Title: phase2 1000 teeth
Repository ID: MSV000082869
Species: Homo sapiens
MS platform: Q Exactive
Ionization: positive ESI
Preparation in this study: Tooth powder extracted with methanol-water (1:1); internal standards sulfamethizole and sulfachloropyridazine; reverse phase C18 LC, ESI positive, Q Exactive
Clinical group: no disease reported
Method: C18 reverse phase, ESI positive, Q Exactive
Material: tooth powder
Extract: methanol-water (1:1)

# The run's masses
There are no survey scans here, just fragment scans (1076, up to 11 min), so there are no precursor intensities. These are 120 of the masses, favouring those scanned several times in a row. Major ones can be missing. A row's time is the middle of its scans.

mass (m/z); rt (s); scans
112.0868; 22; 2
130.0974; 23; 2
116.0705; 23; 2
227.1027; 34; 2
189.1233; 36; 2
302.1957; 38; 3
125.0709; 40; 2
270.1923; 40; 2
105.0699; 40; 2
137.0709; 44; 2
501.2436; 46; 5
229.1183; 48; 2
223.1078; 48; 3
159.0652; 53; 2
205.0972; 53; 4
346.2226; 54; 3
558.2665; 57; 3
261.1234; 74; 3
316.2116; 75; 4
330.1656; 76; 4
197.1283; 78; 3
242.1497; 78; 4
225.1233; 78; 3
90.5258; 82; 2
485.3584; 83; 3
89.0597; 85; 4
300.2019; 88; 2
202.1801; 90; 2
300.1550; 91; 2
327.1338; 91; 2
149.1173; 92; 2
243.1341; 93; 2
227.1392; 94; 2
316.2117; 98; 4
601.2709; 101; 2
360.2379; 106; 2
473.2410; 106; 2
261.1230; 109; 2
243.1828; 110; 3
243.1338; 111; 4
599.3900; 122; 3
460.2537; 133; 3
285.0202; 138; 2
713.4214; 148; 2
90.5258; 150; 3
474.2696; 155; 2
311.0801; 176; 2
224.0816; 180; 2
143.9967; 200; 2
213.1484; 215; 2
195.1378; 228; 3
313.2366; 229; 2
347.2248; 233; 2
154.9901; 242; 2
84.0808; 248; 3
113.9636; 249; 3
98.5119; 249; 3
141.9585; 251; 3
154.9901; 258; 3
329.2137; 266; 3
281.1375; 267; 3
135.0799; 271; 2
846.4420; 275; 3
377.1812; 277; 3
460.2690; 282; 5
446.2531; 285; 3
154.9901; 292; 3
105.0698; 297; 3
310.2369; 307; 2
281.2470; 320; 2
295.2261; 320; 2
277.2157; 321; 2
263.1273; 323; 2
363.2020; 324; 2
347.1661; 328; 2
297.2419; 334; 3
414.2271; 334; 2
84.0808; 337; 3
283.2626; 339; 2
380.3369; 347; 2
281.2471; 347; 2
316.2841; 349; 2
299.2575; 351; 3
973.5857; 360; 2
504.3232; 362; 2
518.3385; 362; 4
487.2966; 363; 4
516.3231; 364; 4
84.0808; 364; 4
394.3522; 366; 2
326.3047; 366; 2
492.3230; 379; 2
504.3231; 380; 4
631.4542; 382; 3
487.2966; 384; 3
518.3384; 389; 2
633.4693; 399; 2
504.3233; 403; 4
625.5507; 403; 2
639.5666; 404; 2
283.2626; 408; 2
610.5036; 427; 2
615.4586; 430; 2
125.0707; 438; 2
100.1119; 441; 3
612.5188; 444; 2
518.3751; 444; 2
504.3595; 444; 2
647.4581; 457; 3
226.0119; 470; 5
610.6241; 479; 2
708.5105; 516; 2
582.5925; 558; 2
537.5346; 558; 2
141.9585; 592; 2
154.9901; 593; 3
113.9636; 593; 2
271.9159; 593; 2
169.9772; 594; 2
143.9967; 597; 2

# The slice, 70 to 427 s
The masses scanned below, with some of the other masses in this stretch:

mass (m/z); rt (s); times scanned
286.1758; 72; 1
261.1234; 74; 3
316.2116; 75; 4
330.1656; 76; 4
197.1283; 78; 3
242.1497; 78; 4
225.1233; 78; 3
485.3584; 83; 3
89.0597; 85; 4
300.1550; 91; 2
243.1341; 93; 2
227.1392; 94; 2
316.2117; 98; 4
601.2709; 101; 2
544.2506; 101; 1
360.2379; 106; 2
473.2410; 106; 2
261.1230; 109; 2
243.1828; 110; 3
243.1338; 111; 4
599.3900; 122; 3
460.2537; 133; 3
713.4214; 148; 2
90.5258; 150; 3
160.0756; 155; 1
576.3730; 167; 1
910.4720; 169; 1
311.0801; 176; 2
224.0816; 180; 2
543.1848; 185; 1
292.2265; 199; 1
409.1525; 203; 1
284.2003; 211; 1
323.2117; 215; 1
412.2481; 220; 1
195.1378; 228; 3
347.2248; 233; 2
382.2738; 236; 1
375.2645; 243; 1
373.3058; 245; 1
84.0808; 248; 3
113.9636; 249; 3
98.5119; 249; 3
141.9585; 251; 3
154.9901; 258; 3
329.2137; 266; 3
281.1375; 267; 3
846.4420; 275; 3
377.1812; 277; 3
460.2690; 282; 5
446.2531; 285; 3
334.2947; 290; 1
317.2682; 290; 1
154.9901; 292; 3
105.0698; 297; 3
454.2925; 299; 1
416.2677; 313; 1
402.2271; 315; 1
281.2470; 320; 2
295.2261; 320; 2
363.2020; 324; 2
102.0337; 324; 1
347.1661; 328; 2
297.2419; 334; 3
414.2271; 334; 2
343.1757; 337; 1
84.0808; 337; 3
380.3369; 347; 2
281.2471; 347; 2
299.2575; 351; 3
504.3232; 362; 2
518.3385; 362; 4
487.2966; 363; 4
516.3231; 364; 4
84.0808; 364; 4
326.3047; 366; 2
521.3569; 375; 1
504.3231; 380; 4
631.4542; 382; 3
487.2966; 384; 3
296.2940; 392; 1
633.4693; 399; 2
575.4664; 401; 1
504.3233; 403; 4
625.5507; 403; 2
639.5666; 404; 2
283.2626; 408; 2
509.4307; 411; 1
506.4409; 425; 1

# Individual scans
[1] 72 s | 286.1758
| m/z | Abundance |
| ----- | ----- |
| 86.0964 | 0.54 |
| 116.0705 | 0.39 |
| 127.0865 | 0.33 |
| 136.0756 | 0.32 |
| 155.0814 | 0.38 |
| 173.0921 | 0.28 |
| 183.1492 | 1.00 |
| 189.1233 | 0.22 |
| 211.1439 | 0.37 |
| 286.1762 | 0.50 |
Level 4: C13H23N3O4 | [M+H]+.
Peak formulas, by exact mass:
- 86.0964 = C5H12N+
- 116.0705 = C5H10NO2+ loss of C8H14N2O2
- 127.0865 = C6H11N2O+ loss of C7H13NO3
- 136.0756 = C8H10NO+ loss of C5H14N2O3
- 155.0814 = C7H11N2O2+ loss of C6H13NO2
- 173.0921 = C7H13N2O3+ loss of C6H11NO
- 183.1492 = C10H19N2O+ loss of C3H5NO3
- 189.1233 = C8H17N2O3+ loss of C5H7NO
- 211.1439 = C11H19N2O2+ loss of C2H5NO2
- 286.1762 = C13H24N3O4+ precursor

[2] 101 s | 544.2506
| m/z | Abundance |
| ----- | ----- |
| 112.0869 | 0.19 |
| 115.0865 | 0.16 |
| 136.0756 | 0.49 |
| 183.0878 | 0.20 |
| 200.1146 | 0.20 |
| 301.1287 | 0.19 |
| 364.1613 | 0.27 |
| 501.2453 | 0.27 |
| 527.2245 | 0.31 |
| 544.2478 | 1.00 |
Ion C25H34N7O7+, likely [M+H]+ of C25H33N7O7; structure open. Estimated probability 0.99. Likely class: Polypeptides.
Peak formulas, by exact mass:
- 112.0869 = C5H10N3+
- 115.0865 = C5H11N2O+
- 136.0756 = C8H10NO+
- 183.0878 = C7H11N4O2+
- 200.1146 = C7H14N5O2+
- 364.1613 = C16H22N5O5+ loss of C9H12N2O2
- 501.2453 = C24H33N6O6+ loss of HNCO
- 527.2245 = C25H31N6O7+ loss of NH3
- 544.2478 = C25H34N7O7+ precursor
Structure candidates for C25H33N7O7 [M+H]+, most likely first:
- N=C(N)NCCCC(NC(N)=O)C(=O)NC(Cc1ccc(O)cc1)C(=O)NC(Cc1ccc(O)cc1)C(=O)O (in silico) 0.15
- none of these 0.85

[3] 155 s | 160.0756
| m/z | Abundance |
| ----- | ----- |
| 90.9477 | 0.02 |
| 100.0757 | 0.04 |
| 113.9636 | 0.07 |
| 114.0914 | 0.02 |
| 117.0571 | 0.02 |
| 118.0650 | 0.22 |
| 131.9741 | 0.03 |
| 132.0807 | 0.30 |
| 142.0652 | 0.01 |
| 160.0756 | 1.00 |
Composition C10H10NO+; not identified further. Estimated probability 1.00.
Peak formulas, by exact mass:
- 118.0650 = C8H8N+ loss of C2H2O
- 132.0807 = C9H10N+ loss of CO
- 160.0756 = C10H10NO+ precursor

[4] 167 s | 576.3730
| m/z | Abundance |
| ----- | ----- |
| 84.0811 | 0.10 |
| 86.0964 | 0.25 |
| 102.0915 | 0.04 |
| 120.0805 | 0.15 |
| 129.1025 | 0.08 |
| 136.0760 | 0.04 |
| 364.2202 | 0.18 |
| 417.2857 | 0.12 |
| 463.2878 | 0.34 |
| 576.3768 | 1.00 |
Ion C28H51N5NaO6+, likely [M+Na]+ of C28H51N5O6; structure open. Estimated probability 0.89. Likely class: Polypeptides. Another ion of the same compound would help confirm this.
Peak formulas, by exact mass:
- 84.0811 = C5H10N+
- 86.0964 = C5H12N+
- 102.0915 = C5H12NO+
- 120.0805 = C8H10N+
- 129.1025 = C6H13N2O+
- 136.0760 = C8H10NO+
- 463.2878 = C22H40N4NaO5+ loss of C6H11NO
- 576.3768 = C28H51N5NaO6+ precursor

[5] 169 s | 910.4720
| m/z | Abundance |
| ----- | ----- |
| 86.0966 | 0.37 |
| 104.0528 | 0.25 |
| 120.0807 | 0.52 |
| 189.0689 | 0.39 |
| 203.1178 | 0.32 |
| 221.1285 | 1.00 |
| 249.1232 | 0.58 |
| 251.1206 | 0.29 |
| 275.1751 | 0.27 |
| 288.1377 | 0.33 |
By mass alone: 120.0807 C8H10N+, 86.0966 C5H12N+. Possible markers: 120.0807 (phenylalanine immonium), 86.0966 (leucine or isoleucine immonium).

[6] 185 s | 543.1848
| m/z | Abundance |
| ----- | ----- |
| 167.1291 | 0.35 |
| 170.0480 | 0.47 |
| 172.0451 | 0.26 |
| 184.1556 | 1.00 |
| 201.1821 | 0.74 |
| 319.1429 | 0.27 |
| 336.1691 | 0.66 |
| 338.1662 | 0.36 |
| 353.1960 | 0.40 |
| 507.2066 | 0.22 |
No confident match or formula.

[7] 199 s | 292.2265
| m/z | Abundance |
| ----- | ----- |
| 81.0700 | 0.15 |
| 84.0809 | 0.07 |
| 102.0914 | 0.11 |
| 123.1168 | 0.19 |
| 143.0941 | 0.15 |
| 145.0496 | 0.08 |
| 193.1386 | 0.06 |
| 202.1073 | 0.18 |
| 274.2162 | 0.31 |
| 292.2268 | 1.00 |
Composition C18H30NO2+; not identified further. Estimated probability 0.97.
Peak formulas, by exact mass:
- 81.0700 = C6H9+
- 84.0809 = C5H10N+
- 102.0914 = C5H12NO+ loss of C13H18O
- 123.1168 = C9H15+ loss of C9H15NO2
- 274.2162 = C18H28NO+ loss of H2O
- 292.2268 = C18H30NO2+ precursor

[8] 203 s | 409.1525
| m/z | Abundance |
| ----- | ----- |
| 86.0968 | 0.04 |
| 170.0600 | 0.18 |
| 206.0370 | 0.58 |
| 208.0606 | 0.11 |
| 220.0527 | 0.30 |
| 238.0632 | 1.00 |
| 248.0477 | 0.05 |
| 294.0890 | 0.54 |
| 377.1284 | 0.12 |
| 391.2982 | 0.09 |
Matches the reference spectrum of amlodipine. Formula C20H25ClN2O5, ion [M+H]+, structure C(OCCN)C1=C(C(=O)OCC)C(c2ccccc2Cl)C(C(=O)OC)=C(C)N1. (Pyridines and derivatives).
Peak formulas, by exact mass:
- 170.0600 = C11H8NO+
- 206.0370 = C11H9ClNO+
- 208.0606 = C10H10NO4+
- 220.0527 = C12H11ClNO+ loss of C8H15NO4
- 238.0632 = C12H13ClNO2+ loss of C8H13NO3
- 248.0477 = C13H11ClNO2+ loss of C7H15NO3
- 294.0890 = C15H17ClNO3+ loss of C5H9NO2
- 377.1284 = C19H22ClN2O4+ loss of CH4O

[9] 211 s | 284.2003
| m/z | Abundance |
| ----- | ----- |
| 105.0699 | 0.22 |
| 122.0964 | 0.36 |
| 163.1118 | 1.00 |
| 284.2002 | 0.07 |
Ion C19H26NO+, likely [M+H]+ of C19H25NO; structure open. Estimated probability 1.00.
Peak formulas, by exact mass:
- 105.0699 = C8H9+ loss of C11H17NO
- 122.0964 = C8H12N+ loss of C11H14O
- 163.1118 = C11H15O+ loss of C8H11N
- 284.2002 = C19H26NO+ precursor

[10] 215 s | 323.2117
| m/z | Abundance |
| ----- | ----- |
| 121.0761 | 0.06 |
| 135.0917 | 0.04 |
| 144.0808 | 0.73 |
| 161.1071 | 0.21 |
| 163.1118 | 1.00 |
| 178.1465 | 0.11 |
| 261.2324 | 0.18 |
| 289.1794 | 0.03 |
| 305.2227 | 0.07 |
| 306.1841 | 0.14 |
Ion C21H27N2O+, likely [M+H]+ of C21H26N2O; structure open. Estimated probability 0.96. Likely class: Indoles and derivatives.
Peak formulas, by exact mass:
- 121.0761 = C7H9N2+
- 144.0808 = C10H10N+ loss of C11H17NO
- 161.1071 = C10H13N2+ loss of C11H14O
- 163.1118 = C11H15O+ loss of C10H12N2
- 178.1465 = C11H18N2+•
- 306.1841 = C21H24NO+ loss of NH3

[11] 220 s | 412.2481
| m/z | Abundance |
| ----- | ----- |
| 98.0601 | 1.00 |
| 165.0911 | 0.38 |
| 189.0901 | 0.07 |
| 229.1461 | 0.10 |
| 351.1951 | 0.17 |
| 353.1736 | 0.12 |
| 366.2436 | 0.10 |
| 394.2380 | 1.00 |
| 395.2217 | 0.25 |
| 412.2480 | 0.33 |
Composition C25H34NO4+; not identified further. Estimated probability 0.99.
Peak formulas, by exact mass:
- 98.0601 = C5H8NO+
- 165.0911 = C10H13O2+
- 189.0901 = C12H13O2+
- 229.1461 = C15H19NO+•
- 351.1951 = C23H27O3+ loss of C2H7NO
- 353.1736 = C22H25O4+ loss of C3H9N
- 366.2436 = C24H32NO2+ loss of CH2O2
- 394.2380 = C25H32NO3+ loss of H2O
- 395.2217 = C25H31O4+ loss of NH3
- 412.2480 = C25H34NO4+ precursor

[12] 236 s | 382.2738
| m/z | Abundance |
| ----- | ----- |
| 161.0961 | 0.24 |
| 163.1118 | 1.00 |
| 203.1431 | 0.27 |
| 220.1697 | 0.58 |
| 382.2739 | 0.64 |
Composition C25H36NO2+; not identified further. Estimated probability 0.99.
Peak formulas, by exact mass:
- 161.0961 = C11H13O+
- 163.1118 = C11H15O+
- 203.1431 = C14H19O+ loss of C11H17NO
- 220.1697 = C14H22NO+ loss of C11H14O
- 382.2739 = C25H36NO2+ precursor

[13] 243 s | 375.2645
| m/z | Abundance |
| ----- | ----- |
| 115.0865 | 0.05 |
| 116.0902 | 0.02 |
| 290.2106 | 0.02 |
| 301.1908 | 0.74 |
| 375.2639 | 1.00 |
Composition C22H35N2O3+; not identified further. Estimated probability 0.93.
Peak formulas, by exact mass:
- 115.0865 = C5H11N2O+
- 301.1908 = C18H25N2O2+ loss of C4H10O
- 375.2639 = C22H35N2O3+ precursor

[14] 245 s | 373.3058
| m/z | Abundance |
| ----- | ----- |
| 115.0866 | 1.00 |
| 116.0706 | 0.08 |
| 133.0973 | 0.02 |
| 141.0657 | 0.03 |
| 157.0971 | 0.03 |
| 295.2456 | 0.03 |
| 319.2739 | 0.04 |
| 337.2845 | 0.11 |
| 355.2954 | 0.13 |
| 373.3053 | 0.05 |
Ion C20H41N2O4+, likely [M+H]+ of C20H40N2O4; structure open. Estimated probability 0.99. Likely class: Carboxylic acids and derivatives.
Peak formulas, by exact mass:
- 115.0866 = C5H11N2O+
- 116.0706 = C5H10NO2+
- 337.2845 = C20H37N2O2+ loss of 2 H2O
- 355.2954 = C20H39N2O3+ loss of H2O
- 373.3053 = C20H41N2O4+ precursor

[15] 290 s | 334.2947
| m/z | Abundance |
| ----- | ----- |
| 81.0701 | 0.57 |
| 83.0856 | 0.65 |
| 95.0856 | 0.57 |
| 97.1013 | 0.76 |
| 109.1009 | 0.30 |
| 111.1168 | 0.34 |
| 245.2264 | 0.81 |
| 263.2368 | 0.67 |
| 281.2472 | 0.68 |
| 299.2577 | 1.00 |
Likely 9,10-Dihydroxystearic acid, CCCCCCCCC(O)C(O)CCCCCCCC(=O)O or a close isomer (C18H36O4, [M+NH4]+). Estimated probability 0.88. Likely class: Fatty Acyls.
Peak formulas, by exact mass:
- 81.0701 = C6H9+
- 83.0856 = C6H11+
- 95.0856 = C7H11+
- 97.1013 = C7H13+
- 109.1009 = C8H13+
- 111.1168 = C8H15+
- 245.2264 = C18H29+
- 263.2368 = C18H31O+
- 281.2472 = C18H33O2+ loss of 2 H2O + NH3
- 299.2577 = C18H35O3+ loss of H2O + NH3
Structure candidates for C18H36O4 [M+NH4]+, most likely first:
- 9,10-Dihydroxystearic acid, CCCCCCCCC(O)C(O)CCCCCCCC(=O)O 0.47
- 9,18-dihydroxyoctadecanoic acid, O=C(O)CCCCCCCC(O)CCCCCCCCCO 0.05
- 10,11-dihydroxy stearic acid, CCCCCCCC(O)C(O)CCCCCCCCC(=O)O 0.04
- 10,18-dihydroxyoctadecanoic acid, O=C(O)CCCCCCCCC(O)CCCCCCCCO 0.04
- 8,10-dihydroxyoctadecanoic acid, CCCCCCCCC(O)CC(O)CCCCCCC(=O)O 0.03
- none of these 0.37

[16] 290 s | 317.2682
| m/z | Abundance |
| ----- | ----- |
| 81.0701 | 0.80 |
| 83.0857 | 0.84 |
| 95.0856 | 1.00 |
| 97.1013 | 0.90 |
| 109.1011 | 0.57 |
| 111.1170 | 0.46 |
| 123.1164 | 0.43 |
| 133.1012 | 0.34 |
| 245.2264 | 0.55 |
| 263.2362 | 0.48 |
Appears at about the same time as scan 15, and the two masses fit one molecule, C18H36O4, as [M+NH4]+ there and [M+H]+ here. The ion is then C18H37O4+.
Peak formulas, by exact mass:
- 81.0701 = C6H9+
- 83.0857 = C6H11+
- 95.0856 = C7H11+
- 97.1013 = C7H13+
- 109.1011 = C8H13+
- 111.1170 = C8H15+
- 123.1164 = C9H15+
- 133.1012 = C10H13+
- 245.2264 = C18H29+
- 263.2362 = C18H31O+ loss of 3 H2O

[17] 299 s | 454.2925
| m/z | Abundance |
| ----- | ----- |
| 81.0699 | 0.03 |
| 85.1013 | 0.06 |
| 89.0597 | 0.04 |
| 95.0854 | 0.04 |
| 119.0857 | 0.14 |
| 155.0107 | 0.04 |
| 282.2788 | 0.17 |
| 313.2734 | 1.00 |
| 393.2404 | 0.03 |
[M+H]+ of LPE 16:0, C21H44NO7P (rule-based lipid annotation). Branching and the place of the chain on the backbone are not determined.
Peak formulas, by exact mass:
- 85.1013 = C6H13+
- 119.0857 = C9H11+
- 155.0107 = C3H8O5P+
- 282.2788 = C18H36NO+ loss of C3H9O6P
- 313.2734 = C19H37O3+ loss of C2H8NO4P

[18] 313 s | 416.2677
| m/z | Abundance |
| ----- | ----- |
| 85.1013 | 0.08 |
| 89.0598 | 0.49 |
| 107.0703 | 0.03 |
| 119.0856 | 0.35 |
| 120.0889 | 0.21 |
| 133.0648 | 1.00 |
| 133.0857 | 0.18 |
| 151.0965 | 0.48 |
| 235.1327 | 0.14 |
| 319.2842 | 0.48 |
Tentatively 2-[2-(2-dodecoxyethoxy)ethoxy]ethyl hydrogen sulfate, CCCCCCCCCCCCOCCOCCOCCOS(=O)(=O)O or a related isomer (C18H38O7S, [M+NH4]+). Estimated probability 0.61.
Peak formulas, by exact mass:
- 85.1013 = C6H13+
- 89.0598 = C4H9O2+
- 119.0856 = C9H11+
- 133.0648 = C9H9O+
- 133.0857 = C6H13O3+
- 151.0965 = C6H15O4+
- 319.2842 = C18H39O4+ loss of H3NO3S

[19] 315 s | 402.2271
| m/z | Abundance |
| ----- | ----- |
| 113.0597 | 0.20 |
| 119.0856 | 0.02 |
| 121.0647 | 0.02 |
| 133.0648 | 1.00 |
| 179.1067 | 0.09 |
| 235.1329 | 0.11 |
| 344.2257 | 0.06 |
Ion C23H32NO5+, likely [M+NH4]+ of C23H28O5; structure open. Estimated probability 0.88.
Peak formulas, by exact mass:
- 113.0597 = C6H9O2+
- 133.0648 = C9H9O+
- 179.1067 = C11H15O2+
- 235.1329 = C14H19O3+ loss of C9H13NO2

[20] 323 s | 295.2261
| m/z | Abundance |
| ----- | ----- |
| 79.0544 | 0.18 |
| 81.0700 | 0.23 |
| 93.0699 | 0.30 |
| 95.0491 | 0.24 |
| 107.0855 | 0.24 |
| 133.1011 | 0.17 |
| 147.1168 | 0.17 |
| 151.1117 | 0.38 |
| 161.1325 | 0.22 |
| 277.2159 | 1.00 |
Tentatively the lipid FA 18:3;O (C18H30O3, [M+H]+). Estimated probability 0.55.
Peak formulas, by exact mass:
- 79.0544 = C6H7+
- 81.0700 = C6H9+
- 93.0699 = C7H9+
- 95.0491 = C6H7O+
- 107.0855 = C8H11+ loss of C10H20O3
- 133.1011 = C10H13+ loss of C8H18O3
- 147.1168 = C11H15+ loss of C7H16O3
- 151.1117 = C10H15O+ loss of C8H16O2
- 161.1325 = C12H17+ loss of C6H14O3
- 277.2159 = C18H29O2+ loss of H2O

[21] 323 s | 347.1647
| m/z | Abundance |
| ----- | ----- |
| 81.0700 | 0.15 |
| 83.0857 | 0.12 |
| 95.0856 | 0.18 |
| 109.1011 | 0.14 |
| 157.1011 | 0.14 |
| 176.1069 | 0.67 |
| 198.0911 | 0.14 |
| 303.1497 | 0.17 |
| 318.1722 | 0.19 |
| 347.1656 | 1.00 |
Composition C18H28NaO3S+; not identified further. Another ion of the same compound would help confirm this.

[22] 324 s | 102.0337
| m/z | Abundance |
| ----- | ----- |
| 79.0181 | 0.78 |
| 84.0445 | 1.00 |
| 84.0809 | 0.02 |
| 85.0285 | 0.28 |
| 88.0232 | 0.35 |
No confident match or formula.

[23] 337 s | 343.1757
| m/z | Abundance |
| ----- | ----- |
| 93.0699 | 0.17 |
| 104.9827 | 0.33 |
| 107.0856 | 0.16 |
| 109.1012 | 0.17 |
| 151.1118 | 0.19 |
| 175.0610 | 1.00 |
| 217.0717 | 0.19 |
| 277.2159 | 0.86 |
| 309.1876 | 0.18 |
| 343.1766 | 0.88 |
Neutral losses: H2S to 309.1876. By mass alone: 109.1012 C8H13+, 107.0856 C8H11+, 93.0699 C7H9+.

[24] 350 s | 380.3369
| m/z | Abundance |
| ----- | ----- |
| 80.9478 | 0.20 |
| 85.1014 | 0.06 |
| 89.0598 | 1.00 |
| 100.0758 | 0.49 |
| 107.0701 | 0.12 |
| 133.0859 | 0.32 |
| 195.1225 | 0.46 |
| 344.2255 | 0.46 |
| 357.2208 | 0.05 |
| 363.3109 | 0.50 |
Composition C20H46NO5+; not identified further. Estimated probability 1.00. Likely class: Organooxygen compounds.
Peak formulas, by exact mass:
- 85.1014 = C6H13+
- 107.0701 = C4H11O3+
- 195.1225 = C8H19O5+ loss of C12H27N
- 363.3109 = C20H43O5+ loss of NH3

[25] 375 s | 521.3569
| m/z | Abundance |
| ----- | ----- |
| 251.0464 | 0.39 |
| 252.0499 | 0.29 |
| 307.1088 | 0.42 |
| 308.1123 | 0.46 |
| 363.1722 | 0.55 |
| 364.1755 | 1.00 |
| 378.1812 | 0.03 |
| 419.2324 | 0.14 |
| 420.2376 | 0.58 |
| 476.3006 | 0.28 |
Ion formula probably C30H51NO4P+. The selected precursor is its M+1 isotope peak.

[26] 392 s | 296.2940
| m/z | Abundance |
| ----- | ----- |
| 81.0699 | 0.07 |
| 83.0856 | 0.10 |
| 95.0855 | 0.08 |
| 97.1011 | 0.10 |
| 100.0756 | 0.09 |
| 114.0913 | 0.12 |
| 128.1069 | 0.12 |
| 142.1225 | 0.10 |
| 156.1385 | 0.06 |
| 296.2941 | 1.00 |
Ion C19H38NO+, likely [M+H]+ of C19H37NO; structure open. Estimated probability 0.79.
Peak formulas, by exact mass:
- 81.0699 = C6H9+
- 83.0856 = C6H11+
- 95.0855 = C7H11+
- 97.1011 = C7H13+ loss of C12H25NO
- 100.0756 = C5H10NO+ loss of C14H28
- 114.0913 = C6H12NO+ loss of C13H26
- 128.1069 = C7H14NO+ loss of C12H24
- 142.1225 = C8H16NO+ loss of C11H22
- 156.1385 = C9H18NO+ loss of C10H20
- 296.2941 = C19H38NO+ precursor

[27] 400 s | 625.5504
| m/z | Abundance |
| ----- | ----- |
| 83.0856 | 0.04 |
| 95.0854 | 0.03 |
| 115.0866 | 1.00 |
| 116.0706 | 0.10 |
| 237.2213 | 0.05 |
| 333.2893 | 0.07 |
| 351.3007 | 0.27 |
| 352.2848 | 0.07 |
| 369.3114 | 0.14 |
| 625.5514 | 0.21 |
Tentatively CCCCCCCCCCCCCCCC(=O)OC(CCCCCCCCCCCCC)CC(=O)NC(CCCN)C(=O)O or a related isomer (C37H72N2O5, [M+H]+). Estimated probability 0.52. Likely class: Carboxylic acids and derivatives.
Peak formulas, by exact mass:
- 115.0866 = C5H11N2O+
- 116.0706 = C5H10NO2+
- 237.2213 = C16H29O+
- 333.2893 = C21H37N2O+
- 351.3007 = C21H39N2O2+
- 352.2848 = C21H38NO3+
- 369.3114 = C21H41N2O3+
- 625.5514 = C37H73N2O5+ precursor
Structure candidates for C37H72N2O5 [M+H]+, most likely first:
- CCCCCCCCCCCCCCCC(=O)OC(CCCCCCCCCCCCC)CC(=O)NC(CCCN)C(=O)O 0.42
- CCCCCCCCCCCCCCCC(=O)OC(CCCCCCCC)CCCCCCC(=O)NC(CCCN)C(=O)O 0.04
- none of these 0.54

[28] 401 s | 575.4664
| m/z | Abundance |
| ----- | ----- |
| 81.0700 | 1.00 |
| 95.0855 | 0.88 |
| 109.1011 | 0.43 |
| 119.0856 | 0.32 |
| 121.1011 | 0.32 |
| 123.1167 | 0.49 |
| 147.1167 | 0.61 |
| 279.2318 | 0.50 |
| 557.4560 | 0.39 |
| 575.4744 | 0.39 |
Ion formula probably C36H63O5+. Estimated probability 0.78.
Peak formulas, by exact mass:
- 81.0700 = C6H9+
- 95.0855 = C7H11+
- 109.1011 = C8H13+
- 119.0856 = C9H11+
- 121.1011 = C9H13+
- 123.1167 = C9H15+
- 147.1167 = C11H15+
- 279.2318 = C18H31O2+
- 557.4560 = C36H61O4+ loss of H2O

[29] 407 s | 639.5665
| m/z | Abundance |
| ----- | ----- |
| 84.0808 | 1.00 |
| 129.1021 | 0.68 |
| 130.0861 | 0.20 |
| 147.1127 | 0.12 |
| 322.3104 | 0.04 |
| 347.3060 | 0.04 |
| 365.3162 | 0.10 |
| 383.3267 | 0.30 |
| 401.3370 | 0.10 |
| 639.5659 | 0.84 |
Ion C38H75N2O5+, likely [M+H]+ of C38H74N2O5; structure open. Estimated probability 0.83.
Peak formulas, by exact mass:
- 84.0808 = C5H10N+
- 129.1021 = C6H13N2O+
- 130.0861 = C6H12NO2+
- 147.1127 = C6H15N2O2+
- 322.3104 = C21H40NO+
- 347.3060 = C22H39N2O+
- 365.3162 = C22H41N2O2+
- 383.3267 = C22H43N2O3+
- 401.3370 = C22H45N2O4+
- 639.5659 = C38H75N2O5+ precursor
Structure candidates for C38H74N2O5 [M+H]+, most likely first:
- CCCCCCCCCCCCCCCC(=O)OC(CCCCCCCCCCCCC)CC(=O)NC(CCCCN)C(=O)O (in silico) 0.06
- NCCCCC(NC(=O)CCCCCCCCCCCCCCCCCCCCCCCCCCCCCCC(=O)O)C(=O)O (in silico) 0.04
- none of these 0.90

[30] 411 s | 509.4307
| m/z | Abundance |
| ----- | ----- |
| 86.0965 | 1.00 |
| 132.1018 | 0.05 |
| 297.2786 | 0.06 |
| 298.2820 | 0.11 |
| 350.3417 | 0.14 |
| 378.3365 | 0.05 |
Ion C30H57N2O4+, likely [M+H]+ of C30H56N2O4; structure open. Estimated probability 0.99. Likely class: Carboxylic acids and derivatives.
Peak formulas, by exact mass:
- 86.0965 = C5H12N+
- 132.1018 = C6H14NO2+
- 297.2786 = C19H37O2+
- 350.3417 = C23H44NO+ loss of C7H13NO3
- 378.3365 = C24H44NO2+ loss of C6H13NO2

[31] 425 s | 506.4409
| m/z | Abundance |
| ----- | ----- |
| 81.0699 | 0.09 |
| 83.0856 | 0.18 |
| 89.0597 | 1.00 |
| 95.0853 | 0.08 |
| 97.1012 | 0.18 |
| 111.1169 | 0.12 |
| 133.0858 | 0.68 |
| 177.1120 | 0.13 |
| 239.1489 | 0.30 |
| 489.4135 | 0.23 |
Ion C28H60NO6+, likely [M+NH4]+ of C28H56O6; structure open. Estimated probability 0.98. Likely class: Organooxygen compounds.
Peak formulas, by exact mass:
- 81.0699 = C6H9+
- 83.0856 = C6H11+
- 95.0853 = C7H11+
- 97.1012 = C7H13+
- 111.1169 = C8H15+
- 239.1489 = C10H23O6+
- 489.4135 = C28H57O6+ loss of NH3
Structure candidates for C28H56O6 [M+NH4]+, most likely first:
- CCCCCCCCC=CCCCCCCCCOCCOCCOCCOCCOCCO 0.49
- none of these 0.51

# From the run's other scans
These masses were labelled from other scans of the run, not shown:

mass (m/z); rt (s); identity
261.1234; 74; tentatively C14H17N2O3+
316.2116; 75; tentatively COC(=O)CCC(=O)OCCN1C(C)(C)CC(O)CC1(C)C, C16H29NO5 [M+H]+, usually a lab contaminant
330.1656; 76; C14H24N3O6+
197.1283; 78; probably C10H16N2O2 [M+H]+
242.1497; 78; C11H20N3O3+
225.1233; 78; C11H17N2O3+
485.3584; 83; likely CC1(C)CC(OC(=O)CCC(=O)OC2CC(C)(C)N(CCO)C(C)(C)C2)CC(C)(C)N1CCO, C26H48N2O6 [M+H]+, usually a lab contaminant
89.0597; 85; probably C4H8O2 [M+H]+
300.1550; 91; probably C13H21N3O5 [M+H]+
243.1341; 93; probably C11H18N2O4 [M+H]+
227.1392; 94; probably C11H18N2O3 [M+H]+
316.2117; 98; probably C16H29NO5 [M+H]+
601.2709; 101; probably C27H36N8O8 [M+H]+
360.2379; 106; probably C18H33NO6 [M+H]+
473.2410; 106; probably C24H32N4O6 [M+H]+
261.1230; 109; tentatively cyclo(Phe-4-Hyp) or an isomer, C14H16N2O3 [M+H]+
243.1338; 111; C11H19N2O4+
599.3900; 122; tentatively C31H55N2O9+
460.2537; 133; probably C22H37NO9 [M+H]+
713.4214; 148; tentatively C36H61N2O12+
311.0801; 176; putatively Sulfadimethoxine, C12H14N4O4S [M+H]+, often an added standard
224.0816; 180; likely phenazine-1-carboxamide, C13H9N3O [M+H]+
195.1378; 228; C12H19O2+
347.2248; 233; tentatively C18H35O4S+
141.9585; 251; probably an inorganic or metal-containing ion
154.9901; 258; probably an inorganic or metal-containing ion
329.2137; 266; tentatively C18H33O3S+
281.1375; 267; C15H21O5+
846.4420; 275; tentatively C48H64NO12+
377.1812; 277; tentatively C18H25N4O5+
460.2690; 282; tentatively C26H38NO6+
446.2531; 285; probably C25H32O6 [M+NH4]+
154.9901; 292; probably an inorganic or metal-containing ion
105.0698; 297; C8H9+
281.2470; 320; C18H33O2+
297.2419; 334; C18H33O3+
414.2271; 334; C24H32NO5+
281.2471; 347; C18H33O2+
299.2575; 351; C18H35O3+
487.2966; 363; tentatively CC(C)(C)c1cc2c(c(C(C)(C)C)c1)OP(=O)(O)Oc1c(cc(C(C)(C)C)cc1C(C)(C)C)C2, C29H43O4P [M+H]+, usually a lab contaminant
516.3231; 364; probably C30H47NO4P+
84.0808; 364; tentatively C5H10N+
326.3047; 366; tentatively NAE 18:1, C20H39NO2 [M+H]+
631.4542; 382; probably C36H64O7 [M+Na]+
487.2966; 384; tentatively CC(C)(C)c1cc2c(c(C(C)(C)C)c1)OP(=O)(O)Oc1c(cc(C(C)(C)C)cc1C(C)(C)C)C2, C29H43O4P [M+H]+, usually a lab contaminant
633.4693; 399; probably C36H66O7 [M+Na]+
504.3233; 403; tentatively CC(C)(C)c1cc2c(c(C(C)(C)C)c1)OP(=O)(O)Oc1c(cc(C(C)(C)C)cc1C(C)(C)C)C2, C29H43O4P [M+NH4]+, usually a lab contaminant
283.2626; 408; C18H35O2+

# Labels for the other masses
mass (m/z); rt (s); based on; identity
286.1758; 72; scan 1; probably C13H23N3O4 [M+H]+
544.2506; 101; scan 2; probably C25H33N7O7 [M+H]+
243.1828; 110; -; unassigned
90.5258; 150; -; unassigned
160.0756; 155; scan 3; C10H10NO+
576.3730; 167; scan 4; probably C28H51N5O6 [M+Na]+
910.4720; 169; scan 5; unassigned
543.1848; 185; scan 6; unassigned
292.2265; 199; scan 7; C18H30NO2+
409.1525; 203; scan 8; putatively amlodipine, C20H25ClN2O5 [M+H]+
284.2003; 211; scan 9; probably C19H25NO [M+H]+
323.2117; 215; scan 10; probably C21H26N2O [M+H]+
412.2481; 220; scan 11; C25H34NO4+
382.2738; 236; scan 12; C25H36NO2+
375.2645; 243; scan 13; C22H35N2O3+
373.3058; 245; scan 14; probably C20H40N2O4 [M+H]+
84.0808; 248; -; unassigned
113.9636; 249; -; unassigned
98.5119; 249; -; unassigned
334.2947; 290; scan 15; likely 9,10-Dihydroxystearic acid or an isomer, C18H36O4 [M+NH4]+
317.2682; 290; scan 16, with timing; probably [M+H]+ of the molecule that gives 334.2947 (likely 9,10-Dihydroxystearic acid or an isomer)
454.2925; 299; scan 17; LPE 16:0, C21H44NO7P [M+H]+
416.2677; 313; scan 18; tentatively 2-[2-(2-dodecoxyethoxy)ethoxy]ethyl hydrogen sulfate or an isomer, C18H38O7S [M+NH4]+, usually a lab contaminant
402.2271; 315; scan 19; probably C23H28O5 [M+NH4]+
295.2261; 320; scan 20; tentatively FA 18:3;O, C18H30O3 [M+H]+
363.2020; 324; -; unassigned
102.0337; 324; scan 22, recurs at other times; unassigned (perhaps background, or a peak's tail)
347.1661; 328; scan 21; probably C18H28NaO3S+
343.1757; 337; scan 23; unassigned
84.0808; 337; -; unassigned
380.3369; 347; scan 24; C20H46NO5+, in a PEG-type series, so probably a contaminant
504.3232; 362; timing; probably [M+NH4]+ of the molecule that gives 487.2966 (C29H43O4P), usually a lab contaminant
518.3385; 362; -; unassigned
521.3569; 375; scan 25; perhaps an isotope peak of C30H51NO4P+
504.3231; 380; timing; probably [M+NH4]+ of the molecule that gives 487.2966 (C29H43O4P), usually a lab contaminant
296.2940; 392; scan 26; probably C19H37NO [M+H]+
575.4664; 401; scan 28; tentatively C36H63O5+
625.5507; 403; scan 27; tentatively CCCCCCCCCCCCCCCC(=O)OC(CCCCCCCCCCCCC)CC(=O)NC(CCCN)C(=O)O or an isomer, C37H72N2O5 [M+H]+
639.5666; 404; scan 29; probably C38H74N2O5 [M+H]+
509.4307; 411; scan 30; probably C30H56N2O4 [M+H]+
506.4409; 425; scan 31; probably C28H56O6 [M+NH4]+

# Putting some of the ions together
- At 290 s, 2 masses probably come from one molecule, likely 9,10-Dihydroxystearic acid or an isomer (C18H36O4): 334.2947 [M+NH4]+ and 317.2682 [M+H]+.
- At 363 s, 2 masses probably come from one molecule, tentatively CC(C)(C)c1cc2c(c(C(C)(C)C)c1)OP(=O)(O)Oc1c(cc(C(C)(C)C)cc1C(C)(C)C)C2 (C29H43O4P), usually a lab contaminant: 487.2966 [M+H]+ and 504.3232 [M+NH4]+.
- At 384 s, 2 masses probably come from one molecule, tentatively CC(C)(C)c1cc2c(c(C(C)(C)C)c1)OP(=O)(O)Oc1c(cc(C(C)(C)C)cc1C(C)(C)C)C2 (C29H43O4P), usually a lab contaminant: 487.2966 [M+H]+ and 504.3231 [M+NH4]+.